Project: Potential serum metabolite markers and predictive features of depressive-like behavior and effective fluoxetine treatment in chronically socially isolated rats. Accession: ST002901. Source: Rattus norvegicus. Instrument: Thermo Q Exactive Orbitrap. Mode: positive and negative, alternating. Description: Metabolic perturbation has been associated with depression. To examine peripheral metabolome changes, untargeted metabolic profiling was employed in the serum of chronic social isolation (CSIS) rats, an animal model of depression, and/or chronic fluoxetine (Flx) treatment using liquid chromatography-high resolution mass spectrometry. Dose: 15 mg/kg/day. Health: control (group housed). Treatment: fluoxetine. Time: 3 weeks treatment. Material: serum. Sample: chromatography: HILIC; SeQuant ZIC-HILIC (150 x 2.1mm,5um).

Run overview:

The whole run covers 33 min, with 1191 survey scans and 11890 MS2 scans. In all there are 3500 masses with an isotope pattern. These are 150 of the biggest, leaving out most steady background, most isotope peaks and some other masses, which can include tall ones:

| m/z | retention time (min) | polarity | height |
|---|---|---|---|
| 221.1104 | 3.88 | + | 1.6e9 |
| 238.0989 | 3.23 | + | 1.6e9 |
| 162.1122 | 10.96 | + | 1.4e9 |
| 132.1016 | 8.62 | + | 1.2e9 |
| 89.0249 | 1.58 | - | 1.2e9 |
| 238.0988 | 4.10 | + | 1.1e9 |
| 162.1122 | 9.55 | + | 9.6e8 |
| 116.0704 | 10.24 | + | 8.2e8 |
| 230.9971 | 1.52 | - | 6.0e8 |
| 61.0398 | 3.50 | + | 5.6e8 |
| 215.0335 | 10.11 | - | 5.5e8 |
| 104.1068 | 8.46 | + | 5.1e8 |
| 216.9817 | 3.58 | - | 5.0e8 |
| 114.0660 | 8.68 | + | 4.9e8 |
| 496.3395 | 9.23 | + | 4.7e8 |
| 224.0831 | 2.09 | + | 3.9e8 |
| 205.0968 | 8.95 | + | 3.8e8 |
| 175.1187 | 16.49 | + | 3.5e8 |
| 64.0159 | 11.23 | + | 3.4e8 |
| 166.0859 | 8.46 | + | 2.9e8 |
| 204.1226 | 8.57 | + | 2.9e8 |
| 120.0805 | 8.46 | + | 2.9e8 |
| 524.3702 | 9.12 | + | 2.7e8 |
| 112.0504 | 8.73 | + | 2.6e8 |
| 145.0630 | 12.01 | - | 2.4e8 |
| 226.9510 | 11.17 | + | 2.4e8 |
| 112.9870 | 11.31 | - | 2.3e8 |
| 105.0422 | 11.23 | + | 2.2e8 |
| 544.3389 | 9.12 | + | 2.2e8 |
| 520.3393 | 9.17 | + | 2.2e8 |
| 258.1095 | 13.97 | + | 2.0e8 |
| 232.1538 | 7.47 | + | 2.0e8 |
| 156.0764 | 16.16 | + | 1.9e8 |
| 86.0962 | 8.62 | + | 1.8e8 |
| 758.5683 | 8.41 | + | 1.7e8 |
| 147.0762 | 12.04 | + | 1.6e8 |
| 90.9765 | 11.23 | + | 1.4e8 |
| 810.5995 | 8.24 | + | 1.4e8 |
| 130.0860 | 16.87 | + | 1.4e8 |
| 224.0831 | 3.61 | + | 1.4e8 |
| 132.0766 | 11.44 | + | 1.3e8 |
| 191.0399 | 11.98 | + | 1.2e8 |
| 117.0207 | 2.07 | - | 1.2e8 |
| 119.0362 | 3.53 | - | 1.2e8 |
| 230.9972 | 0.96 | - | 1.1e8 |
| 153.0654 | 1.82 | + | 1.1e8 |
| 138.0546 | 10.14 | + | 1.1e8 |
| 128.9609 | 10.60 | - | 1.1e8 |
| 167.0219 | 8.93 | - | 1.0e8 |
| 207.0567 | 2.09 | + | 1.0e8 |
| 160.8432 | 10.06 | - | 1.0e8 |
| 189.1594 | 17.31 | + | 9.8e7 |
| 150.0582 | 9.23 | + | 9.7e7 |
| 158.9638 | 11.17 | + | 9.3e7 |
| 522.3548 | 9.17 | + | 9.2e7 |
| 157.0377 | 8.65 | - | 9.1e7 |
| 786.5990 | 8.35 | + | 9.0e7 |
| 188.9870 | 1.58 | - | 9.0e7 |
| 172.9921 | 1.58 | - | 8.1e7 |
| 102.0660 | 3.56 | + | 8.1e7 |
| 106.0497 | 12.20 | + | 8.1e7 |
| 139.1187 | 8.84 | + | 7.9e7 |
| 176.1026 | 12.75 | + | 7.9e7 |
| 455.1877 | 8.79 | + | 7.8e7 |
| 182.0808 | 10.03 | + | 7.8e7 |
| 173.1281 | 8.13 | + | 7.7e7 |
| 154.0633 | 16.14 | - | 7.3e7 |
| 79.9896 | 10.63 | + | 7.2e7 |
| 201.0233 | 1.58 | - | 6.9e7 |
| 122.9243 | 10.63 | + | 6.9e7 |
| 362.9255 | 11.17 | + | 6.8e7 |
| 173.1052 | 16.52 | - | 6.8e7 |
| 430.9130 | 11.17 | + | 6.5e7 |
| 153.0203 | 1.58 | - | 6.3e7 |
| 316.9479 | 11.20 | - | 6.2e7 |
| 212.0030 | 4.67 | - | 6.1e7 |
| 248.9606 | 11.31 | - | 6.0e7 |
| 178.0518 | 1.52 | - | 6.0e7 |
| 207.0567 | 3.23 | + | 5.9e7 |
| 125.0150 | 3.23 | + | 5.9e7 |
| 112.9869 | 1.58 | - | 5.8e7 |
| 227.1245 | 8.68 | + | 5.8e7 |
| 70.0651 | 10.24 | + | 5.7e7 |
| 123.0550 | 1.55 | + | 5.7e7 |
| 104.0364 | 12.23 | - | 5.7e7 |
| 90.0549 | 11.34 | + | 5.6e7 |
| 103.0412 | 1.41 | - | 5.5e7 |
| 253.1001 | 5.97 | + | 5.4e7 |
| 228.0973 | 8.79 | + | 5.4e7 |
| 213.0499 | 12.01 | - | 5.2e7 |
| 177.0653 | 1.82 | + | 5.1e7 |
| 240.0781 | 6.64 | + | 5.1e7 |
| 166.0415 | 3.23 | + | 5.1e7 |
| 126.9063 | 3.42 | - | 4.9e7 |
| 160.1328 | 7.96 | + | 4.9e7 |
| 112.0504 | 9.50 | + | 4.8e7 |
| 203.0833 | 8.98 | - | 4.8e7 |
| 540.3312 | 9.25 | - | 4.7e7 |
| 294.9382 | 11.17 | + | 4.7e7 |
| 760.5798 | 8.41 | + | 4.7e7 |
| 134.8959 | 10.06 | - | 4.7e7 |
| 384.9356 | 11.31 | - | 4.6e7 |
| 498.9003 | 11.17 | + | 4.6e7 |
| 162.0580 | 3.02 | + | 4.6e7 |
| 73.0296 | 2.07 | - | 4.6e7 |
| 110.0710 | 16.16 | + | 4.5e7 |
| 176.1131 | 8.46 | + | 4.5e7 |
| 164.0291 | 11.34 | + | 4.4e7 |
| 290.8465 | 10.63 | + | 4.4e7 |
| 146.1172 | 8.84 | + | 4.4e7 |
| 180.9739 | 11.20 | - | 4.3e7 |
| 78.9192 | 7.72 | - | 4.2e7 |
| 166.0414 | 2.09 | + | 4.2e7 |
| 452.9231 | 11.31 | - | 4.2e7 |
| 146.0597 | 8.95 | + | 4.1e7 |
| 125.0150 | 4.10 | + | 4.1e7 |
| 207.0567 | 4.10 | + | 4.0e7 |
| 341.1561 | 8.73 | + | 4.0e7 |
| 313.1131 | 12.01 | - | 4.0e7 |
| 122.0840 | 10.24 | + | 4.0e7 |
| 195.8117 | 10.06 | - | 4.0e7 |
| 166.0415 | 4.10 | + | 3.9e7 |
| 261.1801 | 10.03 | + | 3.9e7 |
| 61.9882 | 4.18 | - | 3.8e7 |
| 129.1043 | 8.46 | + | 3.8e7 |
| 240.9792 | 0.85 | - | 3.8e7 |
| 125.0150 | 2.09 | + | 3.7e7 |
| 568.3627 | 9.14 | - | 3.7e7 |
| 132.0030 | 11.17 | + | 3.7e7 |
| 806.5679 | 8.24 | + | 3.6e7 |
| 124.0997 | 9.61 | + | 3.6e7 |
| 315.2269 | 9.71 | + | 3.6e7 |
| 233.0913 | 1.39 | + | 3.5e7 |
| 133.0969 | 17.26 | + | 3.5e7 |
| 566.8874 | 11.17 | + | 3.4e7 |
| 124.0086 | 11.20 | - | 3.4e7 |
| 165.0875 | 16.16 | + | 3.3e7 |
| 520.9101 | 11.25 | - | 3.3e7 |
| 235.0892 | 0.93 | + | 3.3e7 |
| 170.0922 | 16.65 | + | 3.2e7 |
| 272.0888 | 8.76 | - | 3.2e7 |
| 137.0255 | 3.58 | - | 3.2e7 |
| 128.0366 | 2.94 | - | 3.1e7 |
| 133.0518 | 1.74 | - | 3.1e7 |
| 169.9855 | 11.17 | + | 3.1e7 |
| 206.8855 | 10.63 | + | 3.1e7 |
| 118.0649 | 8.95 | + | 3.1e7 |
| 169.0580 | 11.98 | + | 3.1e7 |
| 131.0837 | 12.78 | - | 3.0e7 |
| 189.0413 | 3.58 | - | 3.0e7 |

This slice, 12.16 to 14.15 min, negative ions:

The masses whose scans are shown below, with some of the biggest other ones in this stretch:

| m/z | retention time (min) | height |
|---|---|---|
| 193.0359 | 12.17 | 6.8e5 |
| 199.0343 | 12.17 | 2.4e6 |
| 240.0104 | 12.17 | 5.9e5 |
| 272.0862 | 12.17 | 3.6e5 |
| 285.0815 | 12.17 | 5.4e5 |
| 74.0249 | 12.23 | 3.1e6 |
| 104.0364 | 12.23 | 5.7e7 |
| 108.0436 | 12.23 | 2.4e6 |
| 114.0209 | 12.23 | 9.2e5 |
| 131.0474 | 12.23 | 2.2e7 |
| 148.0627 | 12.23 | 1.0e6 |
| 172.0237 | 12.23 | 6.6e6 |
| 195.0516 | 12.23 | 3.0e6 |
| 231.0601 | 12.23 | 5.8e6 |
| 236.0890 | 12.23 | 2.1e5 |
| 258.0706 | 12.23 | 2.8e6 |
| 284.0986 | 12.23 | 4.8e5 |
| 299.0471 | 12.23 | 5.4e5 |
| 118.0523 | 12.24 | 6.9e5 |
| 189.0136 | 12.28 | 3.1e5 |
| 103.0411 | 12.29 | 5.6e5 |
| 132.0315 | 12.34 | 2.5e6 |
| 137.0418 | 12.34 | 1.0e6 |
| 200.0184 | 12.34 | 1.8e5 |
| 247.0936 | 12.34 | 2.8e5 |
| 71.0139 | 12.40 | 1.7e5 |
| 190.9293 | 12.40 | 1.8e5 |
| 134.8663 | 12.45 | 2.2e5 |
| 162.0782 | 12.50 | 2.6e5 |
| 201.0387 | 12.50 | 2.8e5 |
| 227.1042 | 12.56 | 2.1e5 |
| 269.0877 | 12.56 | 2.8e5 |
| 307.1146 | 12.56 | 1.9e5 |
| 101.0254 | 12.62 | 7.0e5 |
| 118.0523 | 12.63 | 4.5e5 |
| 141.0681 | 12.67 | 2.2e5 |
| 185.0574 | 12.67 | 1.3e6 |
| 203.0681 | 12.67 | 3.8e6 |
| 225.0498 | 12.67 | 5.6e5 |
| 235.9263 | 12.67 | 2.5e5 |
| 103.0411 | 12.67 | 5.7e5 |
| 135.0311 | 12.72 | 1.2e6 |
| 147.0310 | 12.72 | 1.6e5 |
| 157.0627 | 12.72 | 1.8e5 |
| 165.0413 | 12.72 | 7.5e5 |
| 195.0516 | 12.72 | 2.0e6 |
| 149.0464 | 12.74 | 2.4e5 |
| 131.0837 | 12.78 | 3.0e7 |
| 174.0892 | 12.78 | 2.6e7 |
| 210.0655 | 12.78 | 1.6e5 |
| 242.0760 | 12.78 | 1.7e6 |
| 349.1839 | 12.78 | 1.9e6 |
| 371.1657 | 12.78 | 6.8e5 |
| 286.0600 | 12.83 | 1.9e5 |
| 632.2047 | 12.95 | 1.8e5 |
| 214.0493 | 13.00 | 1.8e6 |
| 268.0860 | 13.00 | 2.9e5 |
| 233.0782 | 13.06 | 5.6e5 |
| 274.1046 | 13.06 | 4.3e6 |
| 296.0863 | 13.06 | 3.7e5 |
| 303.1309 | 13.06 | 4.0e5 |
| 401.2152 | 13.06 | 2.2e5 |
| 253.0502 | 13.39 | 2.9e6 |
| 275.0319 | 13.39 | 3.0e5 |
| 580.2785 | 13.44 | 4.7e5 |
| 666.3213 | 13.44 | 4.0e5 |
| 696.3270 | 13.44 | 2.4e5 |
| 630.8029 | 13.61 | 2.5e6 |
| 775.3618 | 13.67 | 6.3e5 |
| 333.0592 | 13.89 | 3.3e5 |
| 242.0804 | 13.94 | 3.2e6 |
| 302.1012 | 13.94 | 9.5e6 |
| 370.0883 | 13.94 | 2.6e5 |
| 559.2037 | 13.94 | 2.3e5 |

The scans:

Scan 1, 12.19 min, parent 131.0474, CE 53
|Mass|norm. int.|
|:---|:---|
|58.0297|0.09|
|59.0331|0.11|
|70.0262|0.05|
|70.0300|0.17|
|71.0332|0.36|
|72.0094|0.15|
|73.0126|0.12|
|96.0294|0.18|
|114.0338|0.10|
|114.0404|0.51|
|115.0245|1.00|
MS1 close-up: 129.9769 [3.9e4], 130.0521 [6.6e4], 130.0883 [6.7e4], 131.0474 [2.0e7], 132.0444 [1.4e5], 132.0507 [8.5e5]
Formula: undetermined. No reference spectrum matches.

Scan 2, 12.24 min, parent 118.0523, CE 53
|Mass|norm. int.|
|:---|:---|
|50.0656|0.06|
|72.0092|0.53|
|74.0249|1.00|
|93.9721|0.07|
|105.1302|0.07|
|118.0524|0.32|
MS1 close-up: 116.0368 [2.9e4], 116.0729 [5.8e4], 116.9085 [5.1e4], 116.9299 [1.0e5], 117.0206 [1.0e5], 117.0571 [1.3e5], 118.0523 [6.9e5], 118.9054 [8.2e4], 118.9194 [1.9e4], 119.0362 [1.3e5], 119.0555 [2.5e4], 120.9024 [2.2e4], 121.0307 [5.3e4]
Formula: undetermined. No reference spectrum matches.

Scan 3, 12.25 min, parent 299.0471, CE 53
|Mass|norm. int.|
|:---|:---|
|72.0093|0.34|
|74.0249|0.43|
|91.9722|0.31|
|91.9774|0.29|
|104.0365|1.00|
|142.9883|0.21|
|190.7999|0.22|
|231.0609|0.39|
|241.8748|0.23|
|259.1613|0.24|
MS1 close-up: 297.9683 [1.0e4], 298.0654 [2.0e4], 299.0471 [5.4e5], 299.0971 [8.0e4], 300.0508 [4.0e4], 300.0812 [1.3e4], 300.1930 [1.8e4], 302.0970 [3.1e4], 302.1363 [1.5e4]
Formula: undetermined. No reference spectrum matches.

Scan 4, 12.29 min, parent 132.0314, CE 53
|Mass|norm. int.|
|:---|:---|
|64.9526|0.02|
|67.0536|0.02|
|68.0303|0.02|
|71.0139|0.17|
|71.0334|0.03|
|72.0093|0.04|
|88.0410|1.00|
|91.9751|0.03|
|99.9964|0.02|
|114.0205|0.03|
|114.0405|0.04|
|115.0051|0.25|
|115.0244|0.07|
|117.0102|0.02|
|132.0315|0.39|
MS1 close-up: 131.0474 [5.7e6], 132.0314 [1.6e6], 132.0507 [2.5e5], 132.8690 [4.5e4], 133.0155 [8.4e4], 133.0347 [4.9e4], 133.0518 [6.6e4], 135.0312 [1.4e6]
Mass differences fit NH3 to 115.0051, CO2 to 88.0410. Formula: undetermined. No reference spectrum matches.

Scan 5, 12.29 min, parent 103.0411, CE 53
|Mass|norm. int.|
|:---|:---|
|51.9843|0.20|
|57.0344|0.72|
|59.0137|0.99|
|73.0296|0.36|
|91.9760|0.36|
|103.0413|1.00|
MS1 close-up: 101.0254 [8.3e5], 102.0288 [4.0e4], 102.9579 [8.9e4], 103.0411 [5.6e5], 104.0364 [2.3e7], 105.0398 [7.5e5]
Formula: undetermined. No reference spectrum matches.

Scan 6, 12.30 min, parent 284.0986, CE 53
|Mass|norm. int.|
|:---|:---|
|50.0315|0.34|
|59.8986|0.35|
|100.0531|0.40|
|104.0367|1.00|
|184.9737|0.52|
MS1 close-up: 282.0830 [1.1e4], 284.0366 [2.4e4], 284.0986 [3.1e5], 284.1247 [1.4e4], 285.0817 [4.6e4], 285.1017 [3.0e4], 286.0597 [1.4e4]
Tentative composition C9H18NO9-. This scan alone may not settle the call.

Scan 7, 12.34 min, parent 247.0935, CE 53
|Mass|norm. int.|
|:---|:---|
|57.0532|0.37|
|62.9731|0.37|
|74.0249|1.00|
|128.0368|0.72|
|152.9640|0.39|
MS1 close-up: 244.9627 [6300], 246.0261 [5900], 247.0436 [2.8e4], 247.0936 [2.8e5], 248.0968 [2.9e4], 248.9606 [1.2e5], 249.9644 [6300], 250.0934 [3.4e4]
C9H15N2O6-; most likely C9H16N2O6 as [M-H]-. No structure assigned.

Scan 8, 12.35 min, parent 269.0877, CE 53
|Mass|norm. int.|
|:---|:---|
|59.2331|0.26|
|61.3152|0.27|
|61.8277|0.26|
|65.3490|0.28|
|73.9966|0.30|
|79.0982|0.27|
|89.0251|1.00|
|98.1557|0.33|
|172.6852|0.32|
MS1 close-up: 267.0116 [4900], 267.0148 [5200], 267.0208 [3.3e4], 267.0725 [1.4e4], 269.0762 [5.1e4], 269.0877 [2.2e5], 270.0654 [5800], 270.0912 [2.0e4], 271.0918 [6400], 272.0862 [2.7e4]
Tentative composition C9H17O9-. This scan alone may not settle the call. Much of the strong signal is not assigned to this ion.

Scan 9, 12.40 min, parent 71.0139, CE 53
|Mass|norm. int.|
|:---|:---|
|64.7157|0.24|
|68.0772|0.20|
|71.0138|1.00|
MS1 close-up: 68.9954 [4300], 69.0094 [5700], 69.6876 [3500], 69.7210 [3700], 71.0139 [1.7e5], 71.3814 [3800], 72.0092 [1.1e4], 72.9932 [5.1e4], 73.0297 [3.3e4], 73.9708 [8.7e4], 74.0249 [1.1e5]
Tentative composition C3H3O2-. This ion alone may not settle the call.

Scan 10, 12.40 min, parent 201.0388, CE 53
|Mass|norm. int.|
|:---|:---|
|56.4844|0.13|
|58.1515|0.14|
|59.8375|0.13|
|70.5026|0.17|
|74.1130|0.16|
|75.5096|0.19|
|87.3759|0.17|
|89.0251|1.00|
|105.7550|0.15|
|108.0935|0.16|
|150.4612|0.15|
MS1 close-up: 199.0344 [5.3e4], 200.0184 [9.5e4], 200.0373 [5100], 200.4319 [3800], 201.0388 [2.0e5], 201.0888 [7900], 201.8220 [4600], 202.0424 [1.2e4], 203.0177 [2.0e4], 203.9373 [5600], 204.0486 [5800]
Tentative composition C7H6N4NaO2-. This ion alone may not settle the call. Much of the strong signal is not assigned to this ion.

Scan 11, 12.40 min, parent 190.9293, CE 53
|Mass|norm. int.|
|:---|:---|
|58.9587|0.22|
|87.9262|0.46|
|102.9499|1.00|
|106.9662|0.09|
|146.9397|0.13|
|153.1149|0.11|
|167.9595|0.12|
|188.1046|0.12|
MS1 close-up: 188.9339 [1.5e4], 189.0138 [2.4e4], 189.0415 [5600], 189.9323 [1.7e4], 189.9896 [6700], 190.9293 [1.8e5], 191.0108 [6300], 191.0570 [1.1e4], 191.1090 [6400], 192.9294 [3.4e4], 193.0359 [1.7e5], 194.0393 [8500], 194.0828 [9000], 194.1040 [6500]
Reads as inorganic or metal-containing ion. Estimated probability 0.80.

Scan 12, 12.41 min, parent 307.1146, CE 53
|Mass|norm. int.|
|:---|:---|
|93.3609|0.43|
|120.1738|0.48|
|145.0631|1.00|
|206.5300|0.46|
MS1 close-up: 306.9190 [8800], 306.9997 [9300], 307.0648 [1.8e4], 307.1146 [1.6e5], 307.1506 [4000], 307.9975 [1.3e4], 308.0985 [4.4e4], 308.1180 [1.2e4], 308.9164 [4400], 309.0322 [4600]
Tentative composition C11H19N2O8-. This ion alone may not settle the call. Much of the strong signal is not assigned to this ion.

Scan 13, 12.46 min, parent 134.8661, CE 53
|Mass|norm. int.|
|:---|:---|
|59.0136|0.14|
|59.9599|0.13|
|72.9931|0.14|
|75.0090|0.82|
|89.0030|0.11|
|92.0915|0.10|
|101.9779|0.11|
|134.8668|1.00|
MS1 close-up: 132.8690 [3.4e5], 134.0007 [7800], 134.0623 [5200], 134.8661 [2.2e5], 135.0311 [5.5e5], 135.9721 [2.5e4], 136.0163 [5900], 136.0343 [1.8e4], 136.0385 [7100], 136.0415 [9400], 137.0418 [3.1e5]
Formula: undetermined. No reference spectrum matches. The spectrum may be mixed.

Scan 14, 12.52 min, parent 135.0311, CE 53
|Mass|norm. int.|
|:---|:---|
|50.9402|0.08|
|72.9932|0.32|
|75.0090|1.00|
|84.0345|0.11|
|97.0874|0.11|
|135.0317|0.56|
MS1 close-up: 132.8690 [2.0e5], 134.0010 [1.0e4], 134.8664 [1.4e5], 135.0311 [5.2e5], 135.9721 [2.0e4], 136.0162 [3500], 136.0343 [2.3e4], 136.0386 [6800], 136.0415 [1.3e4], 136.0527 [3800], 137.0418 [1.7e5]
Tentative composition C5H3N4O-. Much of the strong signal is not assigned to this ion.

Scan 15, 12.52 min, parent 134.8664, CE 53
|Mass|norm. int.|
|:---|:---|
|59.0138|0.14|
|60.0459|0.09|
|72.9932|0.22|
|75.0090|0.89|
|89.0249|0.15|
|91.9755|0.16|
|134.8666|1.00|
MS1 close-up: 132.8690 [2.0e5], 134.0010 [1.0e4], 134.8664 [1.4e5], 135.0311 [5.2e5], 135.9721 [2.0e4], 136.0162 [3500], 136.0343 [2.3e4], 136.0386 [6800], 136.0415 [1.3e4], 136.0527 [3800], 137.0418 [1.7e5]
Formula: undetermined. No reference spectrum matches. The spectrum may be mixed.

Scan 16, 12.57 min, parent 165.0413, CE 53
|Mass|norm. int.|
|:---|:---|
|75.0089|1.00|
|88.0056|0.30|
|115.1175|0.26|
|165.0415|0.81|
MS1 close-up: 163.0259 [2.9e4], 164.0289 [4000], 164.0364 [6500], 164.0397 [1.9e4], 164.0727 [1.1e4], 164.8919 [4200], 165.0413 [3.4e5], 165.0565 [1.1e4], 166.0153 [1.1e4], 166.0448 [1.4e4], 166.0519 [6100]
Tentative composition C6H5N4O2-.

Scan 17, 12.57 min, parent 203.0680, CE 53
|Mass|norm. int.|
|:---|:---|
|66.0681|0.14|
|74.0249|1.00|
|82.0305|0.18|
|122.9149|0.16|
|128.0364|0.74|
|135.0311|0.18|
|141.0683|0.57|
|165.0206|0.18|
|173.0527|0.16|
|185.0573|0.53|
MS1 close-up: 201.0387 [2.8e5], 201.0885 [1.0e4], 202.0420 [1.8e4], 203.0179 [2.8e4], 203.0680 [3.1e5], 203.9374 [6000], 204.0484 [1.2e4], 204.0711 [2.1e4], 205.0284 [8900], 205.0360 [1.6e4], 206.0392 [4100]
Mass differences fit H2O to 185.0573, C2H5NO2 to 128.0364, C5H7NO3 to 74.0249. Formula: undetermined. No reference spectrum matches.

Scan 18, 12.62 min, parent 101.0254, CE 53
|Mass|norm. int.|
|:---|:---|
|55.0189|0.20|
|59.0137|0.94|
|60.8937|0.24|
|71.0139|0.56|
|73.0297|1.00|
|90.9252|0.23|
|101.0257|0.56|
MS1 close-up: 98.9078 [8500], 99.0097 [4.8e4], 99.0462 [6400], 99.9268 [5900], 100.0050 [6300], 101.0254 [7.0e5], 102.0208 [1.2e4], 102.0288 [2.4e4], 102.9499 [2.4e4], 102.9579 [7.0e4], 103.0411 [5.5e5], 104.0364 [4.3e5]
Formula: undetermined. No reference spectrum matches.

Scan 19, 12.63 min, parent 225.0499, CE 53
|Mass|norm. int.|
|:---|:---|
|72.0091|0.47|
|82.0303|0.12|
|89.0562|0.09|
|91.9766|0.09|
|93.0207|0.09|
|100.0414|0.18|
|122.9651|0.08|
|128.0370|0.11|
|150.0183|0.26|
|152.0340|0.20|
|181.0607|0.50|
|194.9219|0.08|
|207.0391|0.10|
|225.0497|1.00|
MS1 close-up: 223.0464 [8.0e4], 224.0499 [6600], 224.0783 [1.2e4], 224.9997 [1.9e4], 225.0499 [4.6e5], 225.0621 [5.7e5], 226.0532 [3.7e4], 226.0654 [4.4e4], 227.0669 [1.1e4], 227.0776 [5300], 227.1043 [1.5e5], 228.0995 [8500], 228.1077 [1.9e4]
Tentative composition C7H10N2NaO5-. This ion alone may not settle the call. Estimated probability 0.59. The spectrum may be mixed.
Peak assignments:
- m/z 72.0091 C2H2NO2-
- m/z 82.0303 C4H4NO-
- m/z 100.0414 C4H6NO2-
- m/z 150.0183 C5H5NNaO3-
- m/z 152.0340 C5H7NNaO3-
- m/z 181.0607 C6H10N2NaO3-
- m/z 207.0391 C7H8N2NaO4-
- m/z 225.0497 precursor

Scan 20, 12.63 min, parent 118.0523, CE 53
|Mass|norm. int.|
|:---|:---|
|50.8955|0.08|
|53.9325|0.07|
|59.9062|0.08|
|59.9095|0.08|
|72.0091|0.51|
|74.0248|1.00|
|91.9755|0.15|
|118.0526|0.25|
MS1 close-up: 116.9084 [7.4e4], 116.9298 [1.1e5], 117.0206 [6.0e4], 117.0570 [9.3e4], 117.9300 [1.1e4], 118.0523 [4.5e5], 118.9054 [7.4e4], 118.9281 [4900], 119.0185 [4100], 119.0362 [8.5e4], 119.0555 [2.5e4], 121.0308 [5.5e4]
Formula: undetermined. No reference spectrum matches.

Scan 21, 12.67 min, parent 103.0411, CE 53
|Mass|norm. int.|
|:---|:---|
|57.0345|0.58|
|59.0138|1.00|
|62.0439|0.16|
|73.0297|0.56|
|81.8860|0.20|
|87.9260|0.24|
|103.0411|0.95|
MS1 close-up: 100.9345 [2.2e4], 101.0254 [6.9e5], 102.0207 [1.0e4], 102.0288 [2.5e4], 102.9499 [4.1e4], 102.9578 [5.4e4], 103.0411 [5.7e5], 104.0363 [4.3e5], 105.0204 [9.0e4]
Formula: undetermined. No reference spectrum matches.

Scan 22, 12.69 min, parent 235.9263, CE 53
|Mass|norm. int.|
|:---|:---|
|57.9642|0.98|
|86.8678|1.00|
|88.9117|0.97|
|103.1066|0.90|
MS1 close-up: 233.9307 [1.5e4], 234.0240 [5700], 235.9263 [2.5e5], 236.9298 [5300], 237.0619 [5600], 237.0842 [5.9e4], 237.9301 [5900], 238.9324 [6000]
Reads as inorganic or metal-containing ion. Estimated probability 0.65.

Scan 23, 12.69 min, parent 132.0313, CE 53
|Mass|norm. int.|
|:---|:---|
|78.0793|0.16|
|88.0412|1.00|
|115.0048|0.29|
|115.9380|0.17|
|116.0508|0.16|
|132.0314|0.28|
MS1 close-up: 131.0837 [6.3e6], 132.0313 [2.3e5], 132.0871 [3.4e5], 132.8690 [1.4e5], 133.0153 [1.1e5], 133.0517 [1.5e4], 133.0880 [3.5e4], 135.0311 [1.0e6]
Mass differences fit CO2 to 88.0412. Formula: undetermined. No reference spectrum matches. The spectrum may be mixed.

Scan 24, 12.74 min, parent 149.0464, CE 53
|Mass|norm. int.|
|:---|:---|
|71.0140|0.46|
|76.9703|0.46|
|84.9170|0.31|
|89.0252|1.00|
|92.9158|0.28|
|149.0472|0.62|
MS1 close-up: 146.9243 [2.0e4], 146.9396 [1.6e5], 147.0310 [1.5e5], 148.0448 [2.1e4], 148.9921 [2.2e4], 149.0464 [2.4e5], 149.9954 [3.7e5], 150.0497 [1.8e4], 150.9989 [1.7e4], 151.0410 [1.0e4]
Tentative composition C5H9O5-. Estimated probability 0.72.
Peak assignments:
- m/z 71.0140 C3H3O2-
- m/z 89.0252 C3H5O3-
- m/z 149.0472 precursor

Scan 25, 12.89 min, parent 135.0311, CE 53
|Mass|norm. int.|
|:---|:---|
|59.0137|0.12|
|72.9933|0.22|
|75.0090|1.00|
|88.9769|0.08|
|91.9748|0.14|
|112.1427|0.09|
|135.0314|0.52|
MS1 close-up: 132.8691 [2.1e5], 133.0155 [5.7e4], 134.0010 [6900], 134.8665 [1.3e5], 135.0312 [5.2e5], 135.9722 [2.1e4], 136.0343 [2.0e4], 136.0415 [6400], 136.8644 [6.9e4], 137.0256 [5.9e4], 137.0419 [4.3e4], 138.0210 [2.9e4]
Formula: undetermined. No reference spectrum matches.

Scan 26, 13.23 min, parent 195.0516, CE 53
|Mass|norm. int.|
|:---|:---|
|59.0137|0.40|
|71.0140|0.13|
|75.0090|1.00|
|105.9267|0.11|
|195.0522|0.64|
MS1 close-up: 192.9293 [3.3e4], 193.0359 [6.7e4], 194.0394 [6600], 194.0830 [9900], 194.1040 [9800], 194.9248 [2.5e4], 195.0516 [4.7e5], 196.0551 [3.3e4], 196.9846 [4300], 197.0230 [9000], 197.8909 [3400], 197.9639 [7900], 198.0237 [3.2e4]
The ion is C6H11O7-. Estimated probability 0.92.
Peak assignments:
- m/z 59.0137 C2H3O2-
- m/z 71.0140 C3H3O2-
- m/z 75.0090 C2H3O3-
- m/z 195.0522 precursor

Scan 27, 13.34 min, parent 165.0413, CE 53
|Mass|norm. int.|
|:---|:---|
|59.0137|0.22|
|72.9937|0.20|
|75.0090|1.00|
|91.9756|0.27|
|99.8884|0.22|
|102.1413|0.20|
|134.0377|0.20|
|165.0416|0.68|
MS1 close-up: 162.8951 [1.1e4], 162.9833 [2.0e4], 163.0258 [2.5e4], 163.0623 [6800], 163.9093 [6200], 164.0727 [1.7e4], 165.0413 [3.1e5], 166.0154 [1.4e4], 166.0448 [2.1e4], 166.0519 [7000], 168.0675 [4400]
Tentative composition C5H9O6-. Estimated probability 0.81.
Peak assignments:
- m/z 59.0137 C2H3O2-
- m/z 72.9937 C2HO3-
- m/z 75.0090 C2H3O3-
- m/z 165.0416 precursor

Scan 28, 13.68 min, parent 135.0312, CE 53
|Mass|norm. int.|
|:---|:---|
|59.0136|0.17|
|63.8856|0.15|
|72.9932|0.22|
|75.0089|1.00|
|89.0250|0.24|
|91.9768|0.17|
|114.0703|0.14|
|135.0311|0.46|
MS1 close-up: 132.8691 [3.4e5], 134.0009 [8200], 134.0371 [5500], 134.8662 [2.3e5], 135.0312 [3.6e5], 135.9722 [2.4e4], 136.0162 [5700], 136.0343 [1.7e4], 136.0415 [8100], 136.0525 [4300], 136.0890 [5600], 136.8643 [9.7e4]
Tentative composition C5H3N4O-. This scan alone may not settle the call.

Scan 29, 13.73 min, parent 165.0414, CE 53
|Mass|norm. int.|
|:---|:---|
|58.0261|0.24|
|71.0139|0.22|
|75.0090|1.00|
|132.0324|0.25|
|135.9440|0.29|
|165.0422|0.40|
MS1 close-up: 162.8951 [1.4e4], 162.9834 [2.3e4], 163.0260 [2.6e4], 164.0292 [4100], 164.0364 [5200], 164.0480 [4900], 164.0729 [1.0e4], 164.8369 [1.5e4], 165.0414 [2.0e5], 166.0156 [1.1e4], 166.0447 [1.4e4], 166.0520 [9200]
Formula: undetermined. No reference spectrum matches.

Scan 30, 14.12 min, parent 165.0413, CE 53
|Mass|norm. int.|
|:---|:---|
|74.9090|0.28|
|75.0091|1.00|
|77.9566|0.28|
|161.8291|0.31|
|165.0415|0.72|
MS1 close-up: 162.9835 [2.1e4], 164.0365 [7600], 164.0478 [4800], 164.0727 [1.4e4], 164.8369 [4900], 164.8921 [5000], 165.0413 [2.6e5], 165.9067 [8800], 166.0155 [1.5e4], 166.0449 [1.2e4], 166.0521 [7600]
Tentative composition C6H5N4O2-. Much of the strong signal is not assigned to this ion.

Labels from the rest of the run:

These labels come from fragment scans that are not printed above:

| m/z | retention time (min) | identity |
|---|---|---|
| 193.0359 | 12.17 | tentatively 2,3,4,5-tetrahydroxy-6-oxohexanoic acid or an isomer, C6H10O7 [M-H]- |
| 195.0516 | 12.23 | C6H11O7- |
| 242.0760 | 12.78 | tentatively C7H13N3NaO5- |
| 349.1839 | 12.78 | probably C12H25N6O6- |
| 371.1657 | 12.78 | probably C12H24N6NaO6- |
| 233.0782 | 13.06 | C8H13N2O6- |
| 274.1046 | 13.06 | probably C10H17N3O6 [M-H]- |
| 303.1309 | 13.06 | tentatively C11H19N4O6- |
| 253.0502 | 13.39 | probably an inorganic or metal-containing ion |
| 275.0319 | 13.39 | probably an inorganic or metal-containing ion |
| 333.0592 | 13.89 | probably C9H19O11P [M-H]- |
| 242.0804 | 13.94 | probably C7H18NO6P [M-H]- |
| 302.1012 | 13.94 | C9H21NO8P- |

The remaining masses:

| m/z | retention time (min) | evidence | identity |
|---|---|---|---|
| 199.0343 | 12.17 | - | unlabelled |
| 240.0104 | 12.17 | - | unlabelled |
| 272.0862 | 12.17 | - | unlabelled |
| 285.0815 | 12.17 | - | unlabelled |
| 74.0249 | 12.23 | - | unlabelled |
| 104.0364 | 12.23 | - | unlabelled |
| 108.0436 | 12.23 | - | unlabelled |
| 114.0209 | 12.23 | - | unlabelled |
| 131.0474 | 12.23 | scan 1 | unlabelled |
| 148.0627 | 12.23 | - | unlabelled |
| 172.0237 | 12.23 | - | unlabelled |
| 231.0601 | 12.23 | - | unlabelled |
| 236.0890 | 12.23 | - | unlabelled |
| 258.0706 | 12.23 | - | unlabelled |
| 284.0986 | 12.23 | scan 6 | tentatively C9H18NO9- |
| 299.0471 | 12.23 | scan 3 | unlabelled |
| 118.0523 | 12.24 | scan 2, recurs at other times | unlabelled (perhaps background, or a peak's tail) |
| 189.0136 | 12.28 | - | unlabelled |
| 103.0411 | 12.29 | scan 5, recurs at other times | unlabelled (perhaps background, or a peak's tail) |
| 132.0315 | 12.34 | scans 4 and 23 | unlabelled |
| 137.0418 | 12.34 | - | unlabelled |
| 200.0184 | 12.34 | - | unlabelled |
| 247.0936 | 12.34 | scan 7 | probably C9H16N2O6 [M-H]- |
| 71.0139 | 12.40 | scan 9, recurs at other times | tentatively C3H3O2- (perhaps background, or a peak's tail) |
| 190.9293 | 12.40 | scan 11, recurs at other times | probably an inorganic or metal-containing ion (perhaps background, or a peak's tail) |
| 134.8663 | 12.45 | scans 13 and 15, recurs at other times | unlabelled (perhaps background, or a peak's tail) |
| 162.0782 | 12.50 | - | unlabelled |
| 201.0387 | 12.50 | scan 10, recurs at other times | tentatively C7H6N4NaO2- (the spectrum may be mixed) (perhaps background, or a peak's tail) |
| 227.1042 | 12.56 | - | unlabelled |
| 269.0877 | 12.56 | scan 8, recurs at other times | tentatively C9H17O9- (the spectrum may be mixed) (perhaps background, or a peak's tail) |
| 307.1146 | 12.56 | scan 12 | tentatively C11H19N2O8- (the spectrum may be mixed) |
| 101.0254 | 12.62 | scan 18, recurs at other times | unlabelled (perhaps background, or a peak's tail) |
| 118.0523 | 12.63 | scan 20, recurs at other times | unlabelled (perhaps background, or a peak's tail) |
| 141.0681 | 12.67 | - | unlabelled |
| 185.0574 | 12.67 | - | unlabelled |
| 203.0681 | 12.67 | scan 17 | unlabelled |
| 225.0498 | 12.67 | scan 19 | tentatively C7H10N2NaO5- (the spectrum may be mixed) |
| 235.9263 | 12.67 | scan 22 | probably an inorganic or metal-containing ion |
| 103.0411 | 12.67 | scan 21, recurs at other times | unlabelled (perhaps background, or a peak's tail) |
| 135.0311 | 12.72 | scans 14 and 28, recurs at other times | tentatively C5H3N4O- (the spectrum may be mixed) (perhaps background, or a peak's tail) |
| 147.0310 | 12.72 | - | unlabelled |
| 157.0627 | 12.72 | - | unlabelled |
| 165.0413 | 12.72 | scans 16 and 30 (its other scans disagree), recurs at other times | tentatively C6H5N4O2- (perhaps background, or a peak's tail) |
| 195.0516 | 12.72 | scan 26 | C6H11O7- |
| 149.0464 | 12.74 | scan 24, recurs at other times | tentatively C5H9O5- (perhaps background, or a peak's tail) |
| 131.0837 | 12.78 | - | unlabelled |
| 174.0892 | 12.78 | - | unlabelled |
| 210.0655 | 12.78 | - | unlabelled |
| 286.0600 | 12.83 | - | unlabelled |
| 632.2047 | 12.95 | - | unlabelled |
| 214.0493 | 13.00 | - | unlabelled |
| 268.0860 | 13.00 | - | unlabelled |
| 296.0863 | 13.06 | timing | probably [M+Na-2H]- of the molecule that gives 274.1046 (C10H17N3O6) |
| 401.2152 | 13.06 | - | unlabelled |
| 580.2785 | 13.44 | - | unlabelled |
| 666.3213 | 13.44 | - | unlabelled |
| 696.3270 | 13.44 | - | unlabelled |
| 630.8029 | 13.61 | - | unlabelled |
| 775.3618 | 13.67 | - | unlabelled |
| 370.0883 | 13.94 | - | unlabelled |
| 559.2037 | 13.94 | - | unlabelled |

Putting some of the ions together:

- At 13.06 min, 2 masses probably come from one molecule, C10H17N3O6: 274.1046 [M-H]- and 296.0863 [M+Na-2H]-.